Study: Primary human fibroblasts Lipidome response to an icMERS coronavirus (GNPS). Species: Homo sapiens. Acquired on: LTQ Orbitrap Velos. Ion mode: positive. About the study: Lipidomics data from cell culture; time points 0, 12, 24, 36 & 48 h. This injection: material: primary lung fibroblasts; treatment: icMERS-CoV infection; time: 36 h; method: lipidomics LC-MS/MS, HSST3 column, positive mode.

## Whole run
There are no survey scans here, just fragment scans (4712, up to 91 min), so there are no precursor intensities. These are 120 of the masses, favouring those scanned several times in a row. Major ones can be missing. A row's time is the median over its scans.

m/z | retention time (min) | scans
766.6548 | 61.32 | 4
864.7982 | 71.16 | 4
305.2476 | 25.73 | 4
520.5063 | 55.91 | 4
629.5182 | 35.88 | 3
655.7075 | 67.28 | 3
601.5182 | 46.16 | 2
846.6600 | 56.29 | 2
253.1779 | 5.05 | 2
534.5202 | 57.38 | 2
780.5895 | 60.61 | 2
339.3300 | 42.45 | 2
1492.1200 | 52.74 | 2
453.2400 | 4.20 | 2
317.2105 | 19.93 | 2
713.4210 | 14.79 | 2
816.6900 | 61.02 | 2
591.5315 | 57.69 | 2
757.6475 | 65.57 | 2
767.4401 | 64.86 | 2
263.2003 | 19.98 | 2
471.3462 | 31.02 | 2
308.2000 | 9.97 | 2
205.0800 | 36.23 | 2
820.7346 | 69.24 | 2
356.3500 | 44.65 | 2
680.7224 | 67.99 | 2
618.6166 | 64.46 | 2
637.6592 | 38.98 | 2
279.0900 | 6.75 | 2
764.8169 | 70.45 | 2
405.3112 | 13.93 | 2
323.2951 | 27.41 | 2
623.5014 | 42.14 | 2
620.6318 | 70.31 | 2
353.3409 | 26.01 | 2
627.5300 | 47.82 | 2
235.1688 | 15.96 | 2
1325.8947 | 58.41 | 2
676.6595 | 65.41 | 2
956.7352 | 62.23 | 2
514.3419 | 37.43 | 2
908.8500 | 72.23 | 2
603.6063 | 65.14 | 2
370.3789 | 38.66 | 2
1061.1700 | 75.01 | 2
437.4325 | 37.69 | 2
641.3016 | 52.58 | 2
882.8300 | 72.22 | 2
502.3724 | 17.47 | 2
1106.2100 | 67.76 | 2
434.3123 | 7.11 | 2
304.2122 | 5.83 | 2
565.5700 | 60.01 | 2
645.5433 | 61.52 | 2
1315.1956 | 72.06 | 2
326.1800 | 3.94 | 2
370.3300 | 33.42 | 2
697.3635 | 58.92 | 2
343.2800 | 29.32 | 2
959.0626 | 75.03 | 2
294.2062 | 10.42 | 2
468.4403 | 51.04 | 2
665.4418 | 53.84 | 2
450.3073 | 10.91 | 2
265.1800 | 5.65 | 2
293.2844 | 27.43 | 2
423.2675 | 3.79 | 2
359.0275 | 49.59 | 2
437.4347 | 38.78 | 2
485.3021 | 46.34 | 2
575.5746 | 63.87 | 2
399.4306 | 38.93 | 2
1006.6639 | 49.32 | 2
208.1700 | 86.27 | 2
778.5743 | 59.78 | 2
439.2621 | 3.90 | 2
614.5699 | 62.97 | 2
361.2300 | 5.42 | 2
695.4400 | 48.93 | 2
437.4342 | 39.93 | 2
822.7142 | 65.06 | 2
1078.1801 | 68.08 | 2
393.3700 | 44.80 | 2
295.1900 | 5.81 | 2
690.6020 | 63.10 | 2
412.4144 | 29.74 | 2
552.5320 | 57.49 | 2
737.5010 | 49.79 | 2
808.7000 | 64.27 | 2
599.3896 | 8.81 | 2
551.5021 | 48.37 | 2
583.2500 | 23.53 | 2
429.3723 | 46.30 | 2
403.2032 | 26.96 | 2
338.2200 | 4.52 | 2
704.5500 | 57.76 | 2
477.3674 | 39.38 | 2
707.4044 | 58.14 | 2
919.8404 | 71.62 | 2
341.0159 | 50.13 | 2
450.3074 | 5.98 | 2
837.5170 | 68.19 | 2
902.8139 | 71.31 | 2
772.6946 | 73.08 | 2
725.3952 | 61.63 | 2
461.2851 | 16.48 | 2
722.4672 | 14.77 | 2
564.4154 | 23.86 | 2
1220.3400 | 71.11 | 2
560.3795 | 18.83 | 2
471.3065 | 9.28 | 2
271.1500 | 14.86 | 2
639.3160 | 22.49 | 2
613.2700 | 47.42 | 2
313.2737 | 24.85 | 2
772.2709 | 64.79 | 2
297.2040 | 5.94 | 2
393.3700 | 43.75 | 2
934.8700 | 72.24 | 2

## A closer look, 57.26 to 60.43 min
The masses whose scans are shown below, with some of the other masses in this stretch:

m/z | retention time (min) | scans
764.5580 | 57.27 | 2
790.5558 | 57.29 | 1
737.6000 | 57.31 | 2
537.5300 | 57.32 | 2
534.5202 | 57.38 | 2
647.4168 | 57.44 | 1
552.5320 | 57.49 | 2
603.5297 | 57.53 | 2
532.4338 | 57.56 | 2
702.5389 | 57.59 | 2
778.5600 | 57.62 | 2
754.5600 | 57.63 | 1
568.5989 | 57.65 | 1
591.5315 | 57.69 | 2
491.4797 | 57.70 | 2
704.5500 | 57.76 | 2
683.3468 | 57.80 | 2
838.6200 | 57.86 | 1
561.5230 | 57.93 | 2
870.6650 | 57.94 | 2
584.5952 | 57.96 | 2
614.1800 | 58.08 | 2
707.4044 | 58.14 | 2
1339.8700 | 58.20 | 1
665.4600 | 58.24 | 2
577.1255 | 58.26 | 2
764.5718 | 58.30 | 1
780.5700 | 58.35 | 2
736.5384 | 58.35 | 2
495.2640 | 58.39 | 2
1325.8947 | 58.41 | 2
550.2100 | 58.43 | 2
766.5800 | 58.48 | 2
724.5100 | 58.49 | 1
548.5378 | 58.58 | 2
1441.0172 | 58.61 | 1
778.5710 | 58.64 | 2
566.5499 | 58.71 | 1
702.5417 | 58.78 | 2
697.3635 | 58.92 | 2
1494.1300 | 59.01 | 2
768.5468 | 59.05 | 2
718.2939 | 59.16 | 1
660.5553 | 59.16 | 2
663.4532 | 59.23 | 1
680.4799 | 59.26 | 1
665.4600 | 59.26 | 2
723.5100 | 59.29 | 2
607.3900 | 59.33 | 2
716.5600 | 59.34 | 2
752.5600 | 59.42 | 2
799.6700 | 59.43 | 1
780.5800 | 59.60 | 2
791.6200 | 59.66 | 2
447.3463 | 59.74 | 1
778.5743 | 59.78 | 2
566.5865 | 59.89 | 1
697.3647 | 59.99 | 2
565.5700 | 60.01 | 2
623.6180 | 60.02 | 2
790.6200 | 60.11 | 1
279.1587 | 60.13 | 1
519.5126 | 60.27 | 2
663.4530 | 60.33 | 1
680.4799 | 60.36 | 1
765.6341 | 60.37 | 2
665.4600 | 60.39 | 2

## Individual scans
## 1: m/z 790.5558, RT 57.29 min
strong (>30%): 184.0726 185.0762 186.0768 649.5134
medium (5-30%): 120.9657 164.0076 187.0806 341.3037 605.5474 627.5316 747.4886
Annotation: Tentative composition C42H81NO10P+. This scan alone may not settle the call.
Peak assignments:
- 649.5134 C36H74O7P+
- 627.5316 C41H71O4+
- 605.5474 C39H73O4+
- 341.3037 C21H41O3+
- 184.0726 C5H15NO4P+

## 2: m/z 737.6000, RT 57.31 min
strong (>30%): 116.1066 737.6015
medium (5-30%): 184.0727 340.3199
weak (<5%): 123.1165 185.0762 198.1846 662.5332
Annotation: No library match. Tentative formulas, best first: C43H81N2O7+ 0.13. Low-mass fragments fit 123.1165 C9H15+.

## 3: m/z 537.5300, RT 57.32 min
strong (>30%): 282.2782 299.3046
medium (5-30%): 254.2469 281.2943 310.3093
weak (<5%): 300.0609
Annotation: Tentatively N-[2-(hexadecanoylamino)ethyl]hexadecanamide, CCCCCCCCCCCCCCCC(=O)NCCNC(=O)CCCCCCCCCCCCCCC or a related isomer (C34H68N2O2, [M+H]+).
Peak assignments:
- 310.3093 C20H40NO+
- 299.3046 C18H39N2O+
- 282.2782 C18H36NO+
- 281.2943 C18H37N2+
- 254.2469 C16H32NO+

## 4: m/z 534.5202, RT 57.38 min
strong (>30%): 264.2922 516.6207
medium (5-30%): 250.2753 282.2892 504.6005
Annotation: The ion is C35H68NO2+. This scan alone may not settle the call. Some main peaks are unassigned, so the spectrum may be mixed.

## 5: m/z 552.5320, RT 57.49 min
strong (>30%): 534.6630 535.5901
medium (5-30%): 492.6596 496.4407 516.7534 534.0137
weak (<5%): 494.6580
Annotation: Tentative composition C35H70NO3+. This scan alone may not settle the call.

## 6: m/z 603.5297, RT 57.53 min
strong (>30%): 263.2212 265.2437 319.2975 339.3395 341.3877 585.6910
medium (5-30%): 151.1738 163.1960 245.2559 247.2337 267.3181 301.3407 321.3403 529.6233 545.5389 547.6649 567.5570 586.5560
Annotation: Tentative composition C39H71O4+. This scan alone may not settle the call.

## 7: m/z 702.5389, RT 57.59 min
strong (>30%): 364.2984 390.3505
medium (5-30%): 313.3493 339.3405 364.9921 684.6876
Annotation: The ion is C39H77NO7P+. This scan alone may not settle the call.

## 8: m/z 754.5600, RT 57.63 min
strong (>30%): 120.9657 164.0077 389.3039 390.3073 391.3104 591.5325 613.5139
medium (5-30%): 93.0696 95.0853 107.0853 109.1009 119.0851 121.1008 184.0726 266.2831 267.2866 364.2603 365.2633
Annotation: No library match. Formula: undetermined. Low-mass fragments fit 121.1008 C9H13+, 119.0851 C9H11+, 109.1009 C8H13+, 107.0853 C8H11+, 95.0853 C7H11+, 93.0696 C7H9+.

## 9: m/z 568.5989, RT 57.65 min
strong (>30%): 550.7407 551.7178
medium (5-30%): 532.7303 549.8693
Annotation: Tentative composition C37H78NO2+. This scan alone may not settle the call.

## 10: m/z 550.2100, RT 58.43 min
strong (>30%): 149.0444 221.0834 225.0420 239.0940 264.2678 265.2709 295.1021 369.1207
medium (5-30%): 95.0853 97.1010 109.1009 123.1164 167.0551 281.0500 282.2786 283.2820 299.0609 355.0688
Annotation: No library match. Formula: undetermined. Low-mass fragments fit 123.1164 C9H15+, 109.1009 C8H13+, 97.1010 C7H13+, 95.0853 C7H11+.

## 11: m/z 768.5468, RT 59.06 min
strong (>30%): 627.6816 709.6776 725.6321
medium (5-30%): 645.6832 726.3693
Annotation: The ion is C41H80NNaO8P+. This scan alone may not settle the call. Some main peaks are unassigned, so the spectrum may be mixed.

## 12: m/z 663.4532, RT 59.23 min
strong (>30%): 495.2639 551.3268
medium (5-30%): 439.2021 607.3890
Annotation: [M+H]+ of C42H63O4P; probably Tris(2,4-di-tert-butylphenyl)phosphate, CC(C)(C)c1ccc(OP(=O)(Oc2ccc(C(C)(C)C)cc2C(C)(C)C)Oc2ccc(C(C)(C)C)cc2C(C)(C)C)c(C(C)(C)C)c1 or a near isomer.
Possible structures for C42H63O4P [M+H]+ (probability):
- Tris(2,4-di-tert-butylphenyl)phosphate, CC(C)(C)c1ccc(OP(=O)(Oc2ccc(C(C)(C)C)cc2C(C)(C)C)Oc2ccc(C(C)(C)C)cc2C(C)(C)C)c(C(C)(C)C)c1 0.40
- tris(3,5-ditert-butylphenyl) phosphate, CC(C)(C)c1cc(OP(=O)(Oc2cc(C(C)(C)C)cc(C(C)(C)C)c2)Oc2cc(C(C)(C)C)cc(C(C)(C)C)c2)cc(C(C)(C)C)c1 0.04
- other 0.56
Peak assignments:
- 607.3890 C38H56O4P+ loss of C4H8
- 551.3268 C34H48O4P+
- 495.2639 C30H40O4P+
- 439.2021 C26H32O4P+

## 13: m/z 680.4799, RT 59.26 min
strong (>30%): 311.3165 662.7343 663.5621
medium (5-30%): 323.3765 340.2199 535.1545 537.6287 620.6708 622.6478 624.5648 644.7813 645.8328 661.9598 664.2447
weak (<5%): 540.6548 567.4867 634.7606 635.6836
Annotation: The ion is C42H67NO4P+. Another ion of the same compound would help confirm this. Some main peaks are unassigned, so the spectrum may be mixed.

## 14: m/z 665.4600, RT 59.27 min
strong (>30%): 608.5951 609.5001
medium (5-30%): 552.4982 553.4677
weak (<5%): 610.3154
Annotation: Tentative composition C42H64O4P+. What was isolated is the M+2 isotope of that ion.

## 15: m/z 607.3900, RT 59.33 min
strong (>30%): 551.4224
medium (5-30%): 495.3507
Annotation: Tentative composition C38H56O4P+. This scan alone may not settle the call. Some main peaks are unassigned, so the spectrum may be mixed.

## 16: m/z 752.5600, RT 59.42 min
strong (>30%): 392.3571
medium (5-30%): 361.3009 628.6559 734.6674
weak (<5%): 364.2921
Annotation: A weak lead: PE 38:3, C43H80NO8P, [M+H-H2O]+.

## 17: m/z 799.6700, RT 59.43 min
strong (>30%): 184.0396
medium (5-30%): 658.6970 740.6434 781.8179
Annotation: Likely the lipid PE-Cer 44:2;O2 (C46H91N2O6P, [M+H]+). This scan alone may not settle the call.
Peak assignments:
- 184.0396 C11H6NO2+

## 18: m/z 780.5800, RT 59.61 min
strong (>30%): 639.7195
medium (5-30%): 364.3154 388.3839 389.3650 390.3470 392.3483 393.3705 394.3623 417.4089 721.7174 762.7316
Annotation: Tentative composition C45H81NO7P+. What was isolated is the M+2 isotope of that ion.

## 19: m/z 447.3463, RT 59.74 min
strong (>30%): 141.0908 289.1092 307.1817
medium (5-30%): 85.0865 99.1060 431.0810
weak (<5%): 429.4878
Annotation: Tentative composition C28H47O4+. This scan alone may not settle the call. Some main peaks are unassigned, so the spectrum may be mixed.

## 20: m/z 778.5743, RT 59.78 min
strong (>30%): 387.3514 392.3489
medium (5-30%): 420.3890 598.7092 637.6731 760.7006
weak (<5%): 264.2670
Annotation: The ion is C45H81NO7P+. This scan alone may not settle the call.
Peak assignments:
- 392.3489 C25H46NO2+
- 264.2670 C18H34N+

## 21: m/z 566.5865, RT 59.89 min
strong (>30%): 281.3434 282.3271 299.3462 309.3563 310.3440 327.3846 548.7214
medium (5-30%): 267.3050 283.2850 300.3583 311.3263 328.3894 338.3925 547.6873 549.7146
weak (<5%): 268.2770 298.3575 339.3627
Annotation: The ion is C37H76NO2+. This scan alone may not settle the call.

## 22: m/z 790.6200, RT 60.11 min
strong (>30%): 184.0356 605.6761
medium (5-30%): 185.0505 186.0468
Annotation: Tentative composition C47H84NO8+. This scan alone may not settle the call. Some main peaks are unassigned, so the spectrum may be mixed.

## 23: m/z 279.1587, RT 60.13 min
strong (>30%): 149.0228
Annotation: Likely formula C16H22O4 ([M+H]+, ion C16H23O4+). Likely class: Benzene and substituted derivatives.
Peak assignments:
- 149.0228 C8H5O3+

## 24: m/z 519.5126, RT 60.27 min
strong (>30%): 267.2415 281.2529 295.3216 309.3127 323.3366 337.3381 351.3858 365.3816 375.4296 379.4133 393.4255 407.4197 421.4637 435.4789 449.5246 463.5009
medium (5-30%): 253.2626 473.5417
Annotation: Tentative composition C35H67O2+. This scan alone may not settle the call. Some main peaks are unassigned, so the spectrum may be mixed.

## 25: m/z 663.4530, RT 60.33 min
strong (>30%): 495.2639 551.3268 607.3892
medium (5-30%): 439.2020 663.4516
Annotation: [M+H]+ of C42H63O4P; probably Tris(2,4-di-tert-butylphenyl)phosphate, CC(C)(C)c1ccc(OP(=O)(Oc2ccc(C(C)(C)C)cc2C(C)(C)C)Oc2ccc(C(C)(C)C)cc2C(C)(C)C)c(C(C)(C)C)c1 or a near isomer. Likely class: Organic phosphoric acids and derivatives.
Possible structures for C42H63O4P [M+H]+ (probability):
- Tris(2,4-di-tert-butylphenyl)phosphate, CC(C)(C)c1ccc(OP(=O)(Oc2ccc(C(C)(C)C)cc2C(C)(C)C)Oc2ccc(C(C)(C)C)cc2C(C)(C)C)c(C(C)(C)C)c1 0.40
- tris(3,5-ditert-butylphenyl) phosphate, CC(C)(C)c1cc(OP(=O)(Oc2cc(C(C)(C)C)cc(C(C)(C)C)c2)Oc2cc(C(C)(C)C)cc(C(C)(C)C)c2)cc(C(C)(C)C)c1 0.04
- other 0.56
Peak assignments:
- 663.4516 precursor
- 607.3892 C38H56O4P+ loss of C4H8
- 551.3268 C34H48O4P+
- 495.2639 C30H40O4P+
- 439.2020 C26H32O4P+

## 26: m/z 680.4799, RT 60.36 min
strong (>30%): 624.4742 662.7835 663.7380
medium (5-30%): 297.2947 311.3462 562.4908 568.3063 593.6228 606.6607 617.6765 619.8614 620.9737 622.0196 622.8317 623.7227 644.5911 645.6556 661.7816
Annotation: Tentative composition C42H67NO4P+. Another ion of the same compound would help confirm this. Some main peaks are unassigned, so the spectrum may be mixed.

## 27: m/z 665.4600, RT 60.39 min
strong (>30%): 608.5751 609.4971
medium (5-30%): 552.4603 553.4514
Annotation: Tentative composition C42H64O4P+. What was isolated is the M+2 isotope of that ion.

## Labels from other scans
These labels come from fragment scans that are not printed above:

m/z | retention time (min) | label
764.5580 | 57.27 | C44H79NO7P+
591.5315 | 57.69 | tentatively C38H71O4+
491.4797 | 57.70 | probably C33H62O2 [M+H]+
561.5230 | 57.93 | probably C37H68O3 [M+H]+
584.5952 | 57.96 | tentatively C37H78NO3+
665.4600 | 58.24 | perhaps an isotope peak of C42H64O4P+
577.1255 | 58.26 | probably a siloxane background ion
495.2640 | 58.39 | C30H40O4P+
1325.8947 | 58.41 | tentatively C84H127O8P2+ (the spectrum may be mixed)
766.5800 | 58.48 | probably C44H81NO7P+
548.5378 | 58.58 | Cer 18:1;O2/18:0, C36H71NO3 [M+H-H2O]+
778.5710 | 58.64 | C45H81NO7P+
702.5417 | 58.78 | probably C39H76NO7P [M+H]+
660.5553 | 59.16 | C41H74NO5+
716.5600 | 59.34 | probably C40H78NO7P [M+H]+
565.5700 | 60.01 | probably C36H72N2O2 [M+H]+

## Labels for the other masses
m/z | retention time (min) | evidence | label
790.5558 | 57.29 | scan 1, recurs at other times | tentatively C42H81NO10P+ (perhaps background, or a peak's tail)
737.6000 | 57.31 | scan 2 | unlabelled
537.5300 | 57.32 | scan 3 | tentatively N-[2-(hexadecanoylamino)ethyl]hexadecanamide or an isomer, C34H68N2O2 [M+H]+, usually a lab contaminant
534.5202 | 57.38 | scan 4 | probably C35H68NO2+ (the spectrum may be mixed)
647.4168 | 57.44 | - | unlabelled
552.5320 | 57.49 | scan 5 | tentatively C35H70NO3+
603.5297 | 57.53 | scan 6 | tentatively C39H71O4+
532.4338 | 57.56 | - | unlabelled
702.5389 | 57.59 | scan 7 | probably C39H77NO7P+
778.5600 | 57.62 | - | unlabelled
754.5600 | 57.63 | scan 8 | unlabelled
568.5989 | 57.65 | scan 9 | tentatively C37H78NO2+
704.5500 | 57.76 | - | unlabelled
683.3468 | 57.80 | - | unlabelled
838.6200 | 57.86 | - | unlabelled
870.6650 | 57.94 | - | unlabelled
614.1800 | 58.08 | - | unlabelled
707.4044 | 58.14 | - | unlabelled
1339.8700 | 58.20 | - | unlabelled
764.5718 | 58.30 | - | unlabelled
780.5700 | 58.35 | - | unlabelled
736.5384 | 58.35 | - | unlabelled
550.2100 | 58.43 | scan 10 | unlabelled
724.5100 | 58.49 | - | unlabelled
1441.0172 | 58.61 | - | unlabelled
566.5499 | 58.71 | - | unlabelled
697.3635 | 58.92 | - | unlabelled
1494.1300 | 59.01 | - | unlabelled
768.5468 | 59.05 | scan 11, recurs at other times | probably C41H80NNaO8P+ (the spectrum may be mixed) (perhaps background, or a peak's tail)
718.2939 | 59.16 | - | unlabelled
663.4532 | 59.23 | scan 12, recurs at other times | likely Tris(2,4-di-tert-butylphenyl)phosphate or an isomer, C42H63O4P [M+H]+, usually a lab contaminant (perhaps background, or a peak's tail)
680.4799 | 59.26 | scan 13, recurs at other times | probably C42H67NO4P+ (the spectrum may be mixed) (perhaps background, or a peak's tail)
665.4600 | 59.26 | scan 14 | perhaps an isotope peak of C42H64O4P+
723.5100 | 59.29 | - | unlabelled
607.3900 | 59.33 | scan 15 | tentatively C38H56O4P+ (the spectrum may be mixed)
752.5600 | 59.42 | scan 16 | tentatively PE 38:3, C43H80NO8P [M+H-H2O]+
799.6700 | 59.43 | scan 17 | likely PE-Cer 44:2;O2, C46H91N2O6P [M+H]+
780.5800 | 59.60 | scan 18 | perhaps an isotope peak of C45H81NO7P+
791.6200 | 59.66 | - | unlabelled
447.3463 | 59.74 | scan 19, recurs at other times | tentatively C28H47O4+ (the spectrum may be mixed) (perhaps background, or a peak's tail)
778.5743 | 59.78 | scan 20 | probably C45H81NO7P+
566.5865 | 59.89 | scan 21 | probably C37H76NO2+
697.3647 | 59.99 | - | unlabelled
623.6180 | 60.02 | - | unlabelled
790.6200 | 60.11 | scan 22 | tentatively C47H84NO8+ (the spectrum may be mixed)
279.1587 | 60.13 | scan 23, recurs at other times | probably C16H22O4 [M+H]+ (perhaps background, or a peak's tail)
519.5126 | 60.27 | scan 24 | tentatively C35H67O2+ (the spectrum may be mixed)
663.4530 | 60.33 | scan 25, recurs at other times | likely Tris(2,4-di-tert-butylphenyl)phosphate or an isomer, C42H63O4P [M+H]+, usually a lab contaminant (perhaps background, or a peak's tail)
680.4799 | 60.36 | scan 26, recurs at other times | tentatively C42H67NO4P+ (the spectrum may be mixed) (perhaps background, or a peak's tail)
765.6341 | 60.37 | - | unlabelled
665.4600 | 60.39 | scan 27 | perhaps an isotope peak of C42H64O4P+